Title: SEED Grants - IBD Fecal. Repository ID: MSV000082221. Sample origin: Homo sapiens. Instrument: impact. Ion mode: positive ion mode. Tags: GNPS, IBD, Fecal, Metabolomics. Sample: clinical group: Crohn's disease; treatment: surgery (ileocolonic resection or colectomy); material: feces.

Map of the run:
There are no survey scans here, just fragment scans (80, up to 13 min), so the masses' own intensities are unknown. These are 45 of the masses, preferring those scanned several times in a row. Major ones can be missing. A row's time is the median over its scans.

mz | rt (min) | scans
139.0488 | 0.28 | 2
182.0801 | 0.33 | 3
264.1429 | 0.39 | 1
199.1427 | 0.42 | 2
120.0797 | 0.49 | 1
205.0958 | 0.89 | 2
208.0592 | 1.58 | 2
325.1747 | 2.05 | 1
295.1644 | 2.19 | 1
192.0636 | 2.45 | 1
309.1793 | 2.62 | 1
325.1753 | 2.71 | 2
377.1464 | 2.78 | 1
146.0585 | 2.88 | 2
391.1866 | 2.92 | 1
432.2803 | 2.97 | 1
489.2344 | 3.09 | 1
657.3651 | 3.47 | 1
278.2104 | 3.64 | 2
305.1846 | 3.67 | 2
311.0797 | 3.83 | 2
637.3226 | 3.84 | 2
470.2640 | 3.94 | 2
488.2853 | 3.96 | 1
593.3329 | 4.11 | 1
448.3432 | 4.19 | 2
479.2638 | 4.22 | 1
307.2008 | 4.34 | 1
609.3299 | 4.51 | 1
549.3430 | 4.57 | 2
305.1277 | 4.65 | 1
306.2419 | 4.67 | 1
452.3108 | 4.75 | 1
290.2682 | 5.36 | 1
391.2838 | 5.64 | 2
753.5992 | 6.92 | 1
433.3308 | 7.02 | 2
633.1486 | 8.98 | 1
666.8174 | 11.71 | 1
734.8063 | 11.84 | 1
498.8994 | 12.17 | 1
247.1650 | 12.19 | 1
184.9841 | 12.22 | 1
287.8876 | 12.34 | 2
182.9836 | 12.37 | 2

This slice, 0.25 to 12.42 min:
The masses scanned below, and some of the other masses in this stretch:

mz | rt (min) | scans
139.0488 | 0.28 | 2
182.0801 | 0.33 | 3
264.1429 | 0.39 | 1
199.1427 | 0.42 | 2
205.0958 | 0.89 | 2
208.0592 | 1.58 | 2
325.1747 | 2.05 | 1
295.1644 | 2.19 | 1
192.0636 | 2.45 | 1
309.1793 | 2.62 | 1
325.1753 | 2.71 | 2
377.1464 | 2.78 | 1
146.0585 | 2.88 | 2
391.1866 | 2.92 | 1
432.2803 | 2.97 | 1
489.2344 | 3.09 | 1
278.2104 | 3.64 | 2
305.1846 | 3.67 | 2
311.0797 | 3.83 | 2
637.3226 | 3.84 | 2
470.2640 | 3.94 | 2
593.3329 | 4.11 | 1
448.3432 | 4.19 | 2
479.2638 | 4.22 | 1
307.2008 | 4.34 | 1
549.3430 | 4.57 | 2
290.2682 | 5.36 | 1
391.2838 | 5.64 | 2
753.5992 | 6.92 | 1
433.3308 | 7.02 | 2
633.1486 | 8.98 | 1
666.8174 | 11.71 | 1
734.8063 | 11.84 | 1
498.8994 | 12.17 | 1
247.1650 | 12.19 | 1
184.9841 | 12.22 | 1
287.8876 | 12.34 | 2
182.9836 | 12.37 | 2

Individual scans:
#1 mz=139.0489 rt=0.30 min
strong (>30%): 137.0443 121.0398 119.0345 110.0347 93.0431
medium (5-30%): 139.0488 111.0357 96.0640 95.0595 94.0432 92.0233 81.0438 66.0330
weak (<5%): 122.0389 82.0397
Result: Precursor loses CH2O2 to 93.0431. Fragments: 121.0398 C6H5N2O+, 95.0595 C5H7N2+, 93.0431 C5H5N2+, 66.0330 C4H4N+. Likely Urocanic acid, O=C(O)C=Cc1cnc[nH]1 (C6H6N2O2, [M+H]+). Estimated probability 0.83. Likely class: Azoles.
Ranked candidates for C6H6N2O2 [M+H]+: 0.83 Urocanic acid, O=C(O)C=Cc1cnc[nH]1; 0.06 2-(1H-pyrimidin-6-ylidene)acetic acid, O=C(O)C=C1C=CN=CN1; 0.11 something else

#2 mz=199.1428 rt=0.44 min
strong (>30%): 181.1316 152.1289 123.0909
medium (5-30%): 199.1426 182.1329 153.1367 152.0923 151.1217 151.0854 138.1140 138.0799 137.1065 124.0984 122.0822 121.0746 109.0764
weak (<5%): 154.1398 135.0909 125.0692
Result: Precursor loses H2O to 181.1316, CH2O2 to 153.1367. Fragment formulas: 181.1316 C10H17N2O+, 153.1367 C9H17N2+, 151.0854 C8H11N2O+, 123.0909 C7H11N2+. C10H19N2O2+; most likely C10H18N2O2 as [M+H]+. No structure assigned. Estimated probability 0.82. Likely class: Azoles.

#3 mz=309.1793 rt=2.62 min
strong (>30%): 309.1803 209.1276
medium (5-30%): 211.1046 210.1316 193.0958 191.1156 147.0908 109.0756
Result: Peaks explained: 209.1276 C11H17N2O2+, 191.1156 C11H15N2O+, 147.0908 C9H11N2+. Best ion formula, uncertain: C16H25N2O4+. Estimated probability 0.64.

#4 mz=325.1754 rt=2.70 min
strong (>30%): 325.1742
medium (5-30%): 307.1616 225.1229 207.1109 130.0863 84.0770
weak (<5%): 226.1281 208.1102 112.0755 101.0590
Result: Precursor loses H2O to 307.1616. Fragment formulas: 307.1616 C16H23N2O4+, 225.1229 C11H17N2O3+, 207.1109 C11H15N2O2+. Best ion formula, uncertain: C16H25N2O5+. Estimated probability 0.80.

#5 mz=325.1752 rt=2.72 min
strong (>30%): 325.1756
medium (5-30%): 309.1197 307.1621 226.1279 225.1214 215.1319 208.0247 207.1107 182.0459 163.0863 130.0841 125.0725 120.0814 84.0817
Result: Precursor loses H2O to 307.1621. Best ion formula, uncertain: C16H25N2O5+. A better scan would help confirm this. Estimated probability 0.78.

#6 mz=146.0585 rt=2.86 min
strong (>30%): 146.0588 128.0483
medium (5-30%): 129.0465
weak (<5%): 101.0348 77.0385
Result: Assigned product ions: 128.0483 C9H6N+, 77.0385 C6H5+. Best ion formula, uncertain: C9H8NO+. Estimated probability 0.72.

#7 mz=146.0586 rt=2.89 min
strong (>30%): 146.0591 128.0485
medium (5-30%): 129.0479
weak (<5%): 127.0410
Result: Best ion formula, uncertain: C9H8NO+. A better scan would help confirm this. Estimated probability 0.84.

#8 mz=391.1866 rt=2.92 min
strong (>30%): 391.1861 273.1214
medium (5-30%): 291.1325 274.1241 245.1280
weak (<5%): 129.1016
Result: Precursor loses C6H10O4 to 245.1280. Assigned product ions: 291.1325 C15H19N2O4+, 273.1214 C15H17N2O3+, 245.1280 C14H17N2O2+. Best ion formula, uncertain: C20H27N2O6+. Estimated probability 0.73.

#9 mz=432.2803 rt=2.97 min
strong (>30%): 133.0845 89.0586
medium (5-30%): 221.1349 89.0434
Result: [M+NH4]+ of C18H38O10; best candidate, uncertain: Nonaethylene glycol, OCCOCCOCCOCCOCCOCCOCCOCCOCCO. Estimated probability 0.68. Likely class: Organooxygen compounds. A better scan would help confirm this.
Ranked candidates for C18H38O10 [M+NH4]+: 0.68 Nonaethylene glycol, OCCOCCOCCOCCOCCOCCOCCOCCOCCO; 0.32 something else

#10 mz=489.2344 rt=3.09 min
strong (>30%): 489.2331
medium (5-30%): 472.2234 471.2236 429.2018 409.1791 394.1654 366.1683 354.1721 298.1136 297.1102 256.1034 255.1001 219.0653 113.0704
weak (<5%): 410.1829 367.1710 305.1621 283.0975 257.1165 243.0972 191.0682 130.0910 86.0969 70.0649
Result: Fragments with one fitting formula: 113.0704 C5H9N2O+, 86.0969 C5H12N+, 70.0649 C4H8N+. Formula candidates: C29H33N2O5+, score 0.26. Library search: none.

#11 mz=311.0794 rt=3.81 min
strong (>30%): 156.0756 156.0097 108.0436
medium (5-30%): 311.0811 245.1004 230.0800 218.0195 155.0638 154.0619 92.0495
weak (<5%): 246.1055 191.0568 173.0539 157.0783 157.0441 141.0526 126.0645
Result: Peaks explained: 156.0756 C6H10N3O2+, 156.0097 C6H6NO2S+, 108.0436 C6H6NO+. Likely Sulfadimethoxine, COc1cc(NS(=O)(=O)c2ccc(N)cc2)nc(OC)n1 (C12H14N4O4S, [M+H]+). Estimated probability 0.78. Likely class: Benzene and substituted derivatives.
Ranked candidates for C12H14N4O4S [M+H]+: 0.78 Sulfadimethoxine, COc1cc(NS(=O)(=O)c2ccc(N)cc2)nc(OC)n1; 0.09 sulphamoprine, COc1cc(OC)nc(NS(=O)(=O)c2ccc(N)cc2)n1; 0.05 Sulfadoxine, COc1ncnc(NS(=O)(=O)c2ccc(N)cc2)c1OC; 0.08 something else

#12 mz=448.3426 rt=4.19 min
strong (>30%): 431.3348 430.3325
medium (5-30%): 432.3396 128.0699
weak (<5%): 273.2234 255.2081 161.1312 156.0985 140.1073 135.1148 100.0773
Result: Ion formula C27H46NO4+; adduct and structure open. A better scan would help confirm this.

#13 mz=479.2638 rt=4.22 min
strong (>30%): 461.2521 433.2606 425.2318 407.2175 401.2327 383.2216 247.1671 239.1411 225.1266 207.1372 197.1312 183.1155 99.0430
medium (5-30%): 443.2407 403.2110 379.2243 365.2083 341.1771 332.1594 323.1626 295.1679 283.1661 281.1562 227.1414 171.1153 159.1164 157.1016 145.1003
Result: Precursor loses H2O to 461.2521, 2 H2O to 443.2407. Fragments: 425.2318 C26H33O5+, 247.1671 C16H23O2+, 225.1266 C16H17O+, 99.0430 C5H7O2+. C26H39O8+; most likely C26H38O8 as [M+H]+. No structure assigned. Estimated probability 0.81.
Ranked candidates for C26H38O8 [M+H]+: 0.18 C=C1CC2C(C)(CCC(=O)O)C(C(C)(C)O)CCC2(C)C2C(=O)OC(C)(C(=O)OC)C(=O)C12C; 0.04 C=C1CC2C(C)(CCC(=O)O)C(C(C)(C)O)CCC2(C)C2(C(=O)OC)C(=O)C(C)(O)C(=O)C12C; 0.78 something else

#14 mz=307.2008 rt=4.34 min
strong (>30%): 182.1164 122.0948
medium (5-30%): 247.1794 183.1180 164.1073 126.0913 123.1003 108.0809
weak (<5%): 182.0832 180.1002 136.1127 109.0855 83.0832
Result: Precursor loses C2H4O2 to 247.1794. Assigned ions: 247.1794 C15H23N2O+, 182.1164 C10H16NO2+, 126.0913 C7H12NO+, 122.0948 C8H12N+. Best ion formula, uncertain: C17H27N2O3+. Estimated probability 0.51.

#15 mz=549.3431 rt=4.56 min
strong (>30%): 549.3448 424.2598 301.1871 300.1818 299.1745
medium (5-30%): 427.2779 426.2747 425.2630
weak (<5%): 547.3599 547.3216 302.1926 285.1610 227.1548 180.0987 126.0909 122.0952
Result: C32H45N4O4+; most likely C32H44N4O4 as [M+H]+. No structure assigned. Estimated probability 0.88. Likely class: Tetrapyrroles and derivatives. A better scan would help confirm this.

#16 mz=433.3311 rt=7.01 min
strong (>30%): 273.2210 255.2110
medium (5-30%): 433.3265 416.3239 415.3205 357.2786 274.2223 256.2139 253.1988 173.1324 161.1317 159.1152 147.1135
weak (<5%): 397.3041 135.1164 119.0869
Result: Assigned ions: 415.3205 C27H43O3+, 273.2210 C19H29O+. Ion formula C27H45O4+; adduct and structure open.

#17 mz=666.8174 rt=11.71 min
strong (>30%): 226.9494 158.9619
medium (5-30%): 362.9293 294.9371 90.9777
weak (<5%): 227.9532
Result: Likely inorganic or metal-containing ion. Estimated probability 0.80.

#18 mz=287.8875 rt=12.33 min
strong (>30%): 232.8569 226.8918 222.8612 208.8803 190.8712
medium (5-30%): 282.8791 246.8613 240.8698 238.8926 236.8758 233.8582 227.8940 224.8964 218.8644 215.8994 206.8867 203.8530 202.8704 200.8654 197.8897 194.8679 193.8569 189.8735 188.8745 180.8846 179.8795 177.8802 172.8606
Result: Likely inorganic or metal-containing ion. Estimated probability 0.80.

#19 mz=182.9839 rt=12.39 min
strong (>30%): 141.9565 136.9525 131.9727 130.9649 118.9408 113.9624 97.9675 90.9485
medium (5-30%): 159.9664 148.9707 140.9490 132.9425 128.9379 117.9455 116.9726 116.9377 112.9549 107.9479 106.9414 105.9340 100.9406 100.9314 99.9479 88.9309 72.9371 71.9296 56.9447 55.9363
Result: Likely inorganic or metal-containing ion. Estimated probability 0.80.

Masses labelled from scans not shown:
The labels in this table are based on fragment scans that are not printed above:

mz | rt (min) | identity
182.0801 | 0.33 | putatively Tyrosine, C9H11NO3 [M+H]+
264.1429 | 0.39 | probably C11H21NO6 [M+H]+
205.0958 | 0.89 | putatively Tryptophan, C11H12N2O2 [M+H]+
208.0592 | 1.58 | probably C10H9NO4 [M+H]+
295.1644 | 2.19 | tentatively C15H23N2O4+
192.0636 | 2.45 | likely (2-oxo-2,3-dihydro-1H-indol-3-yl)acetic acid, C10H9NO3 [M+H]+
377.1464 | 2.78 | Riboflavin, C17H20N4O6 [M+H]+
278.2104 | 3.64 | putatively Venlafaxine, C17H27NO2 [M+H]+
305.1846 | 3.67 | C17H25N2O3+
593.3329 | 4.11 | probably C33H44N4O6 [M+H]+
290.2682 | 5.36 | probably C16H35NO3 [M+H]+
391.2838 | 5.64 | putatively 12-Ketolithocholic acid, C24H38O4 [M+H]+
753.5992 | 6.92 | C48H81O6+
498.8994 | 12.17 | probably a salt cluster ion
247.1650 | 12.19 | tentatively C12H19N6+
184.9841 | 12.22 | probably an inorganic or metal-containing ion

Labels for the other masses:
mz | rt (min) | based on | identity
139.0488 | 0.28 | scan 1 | likely Urocanic acid, C6H6N2O2 [M+H]+
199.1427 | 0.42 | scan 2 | probably C10H18N2O2 [M+H]+
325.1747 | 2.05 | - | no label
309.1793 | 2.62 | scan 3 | tentatively C16H25N2O4+
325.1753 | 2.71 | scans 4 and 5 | tentatively C16H25N2O5+
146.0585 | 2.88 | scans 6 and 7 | tentatively C9H8NO+
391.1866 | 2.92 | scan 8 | tentatively C20H27N2O6+
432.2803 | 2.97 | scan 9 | tentatively Nonaethylene glycol, C18H38O10 [M+NH4]+, usually a lab contaminant
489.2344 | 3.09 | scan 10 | no label
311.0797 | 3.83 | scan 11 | likely Sulfadimethoxine, C12H14N4O4S [M+H]+, often an added standard
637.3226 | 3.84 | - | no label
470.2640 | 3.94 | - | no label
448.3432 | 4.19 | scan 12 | probably C27H46NO4+
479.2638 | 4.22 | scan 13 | probably C26H38O8 [M+H]+
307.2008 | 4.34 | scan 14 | tentatively C17H27N2O3+
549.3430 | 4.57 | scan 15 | probably C32H44N4O4 [M+H]+
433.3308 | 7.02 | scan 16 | probably C27H45O4+
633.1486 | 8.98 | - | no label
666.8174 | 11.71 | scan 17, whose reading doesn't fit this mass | no label
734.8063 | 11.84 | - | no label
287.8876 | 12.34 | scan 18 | probably an inorganic or metal-containing ion
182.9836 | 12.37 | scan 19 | probably an inorganic or metal-containing ion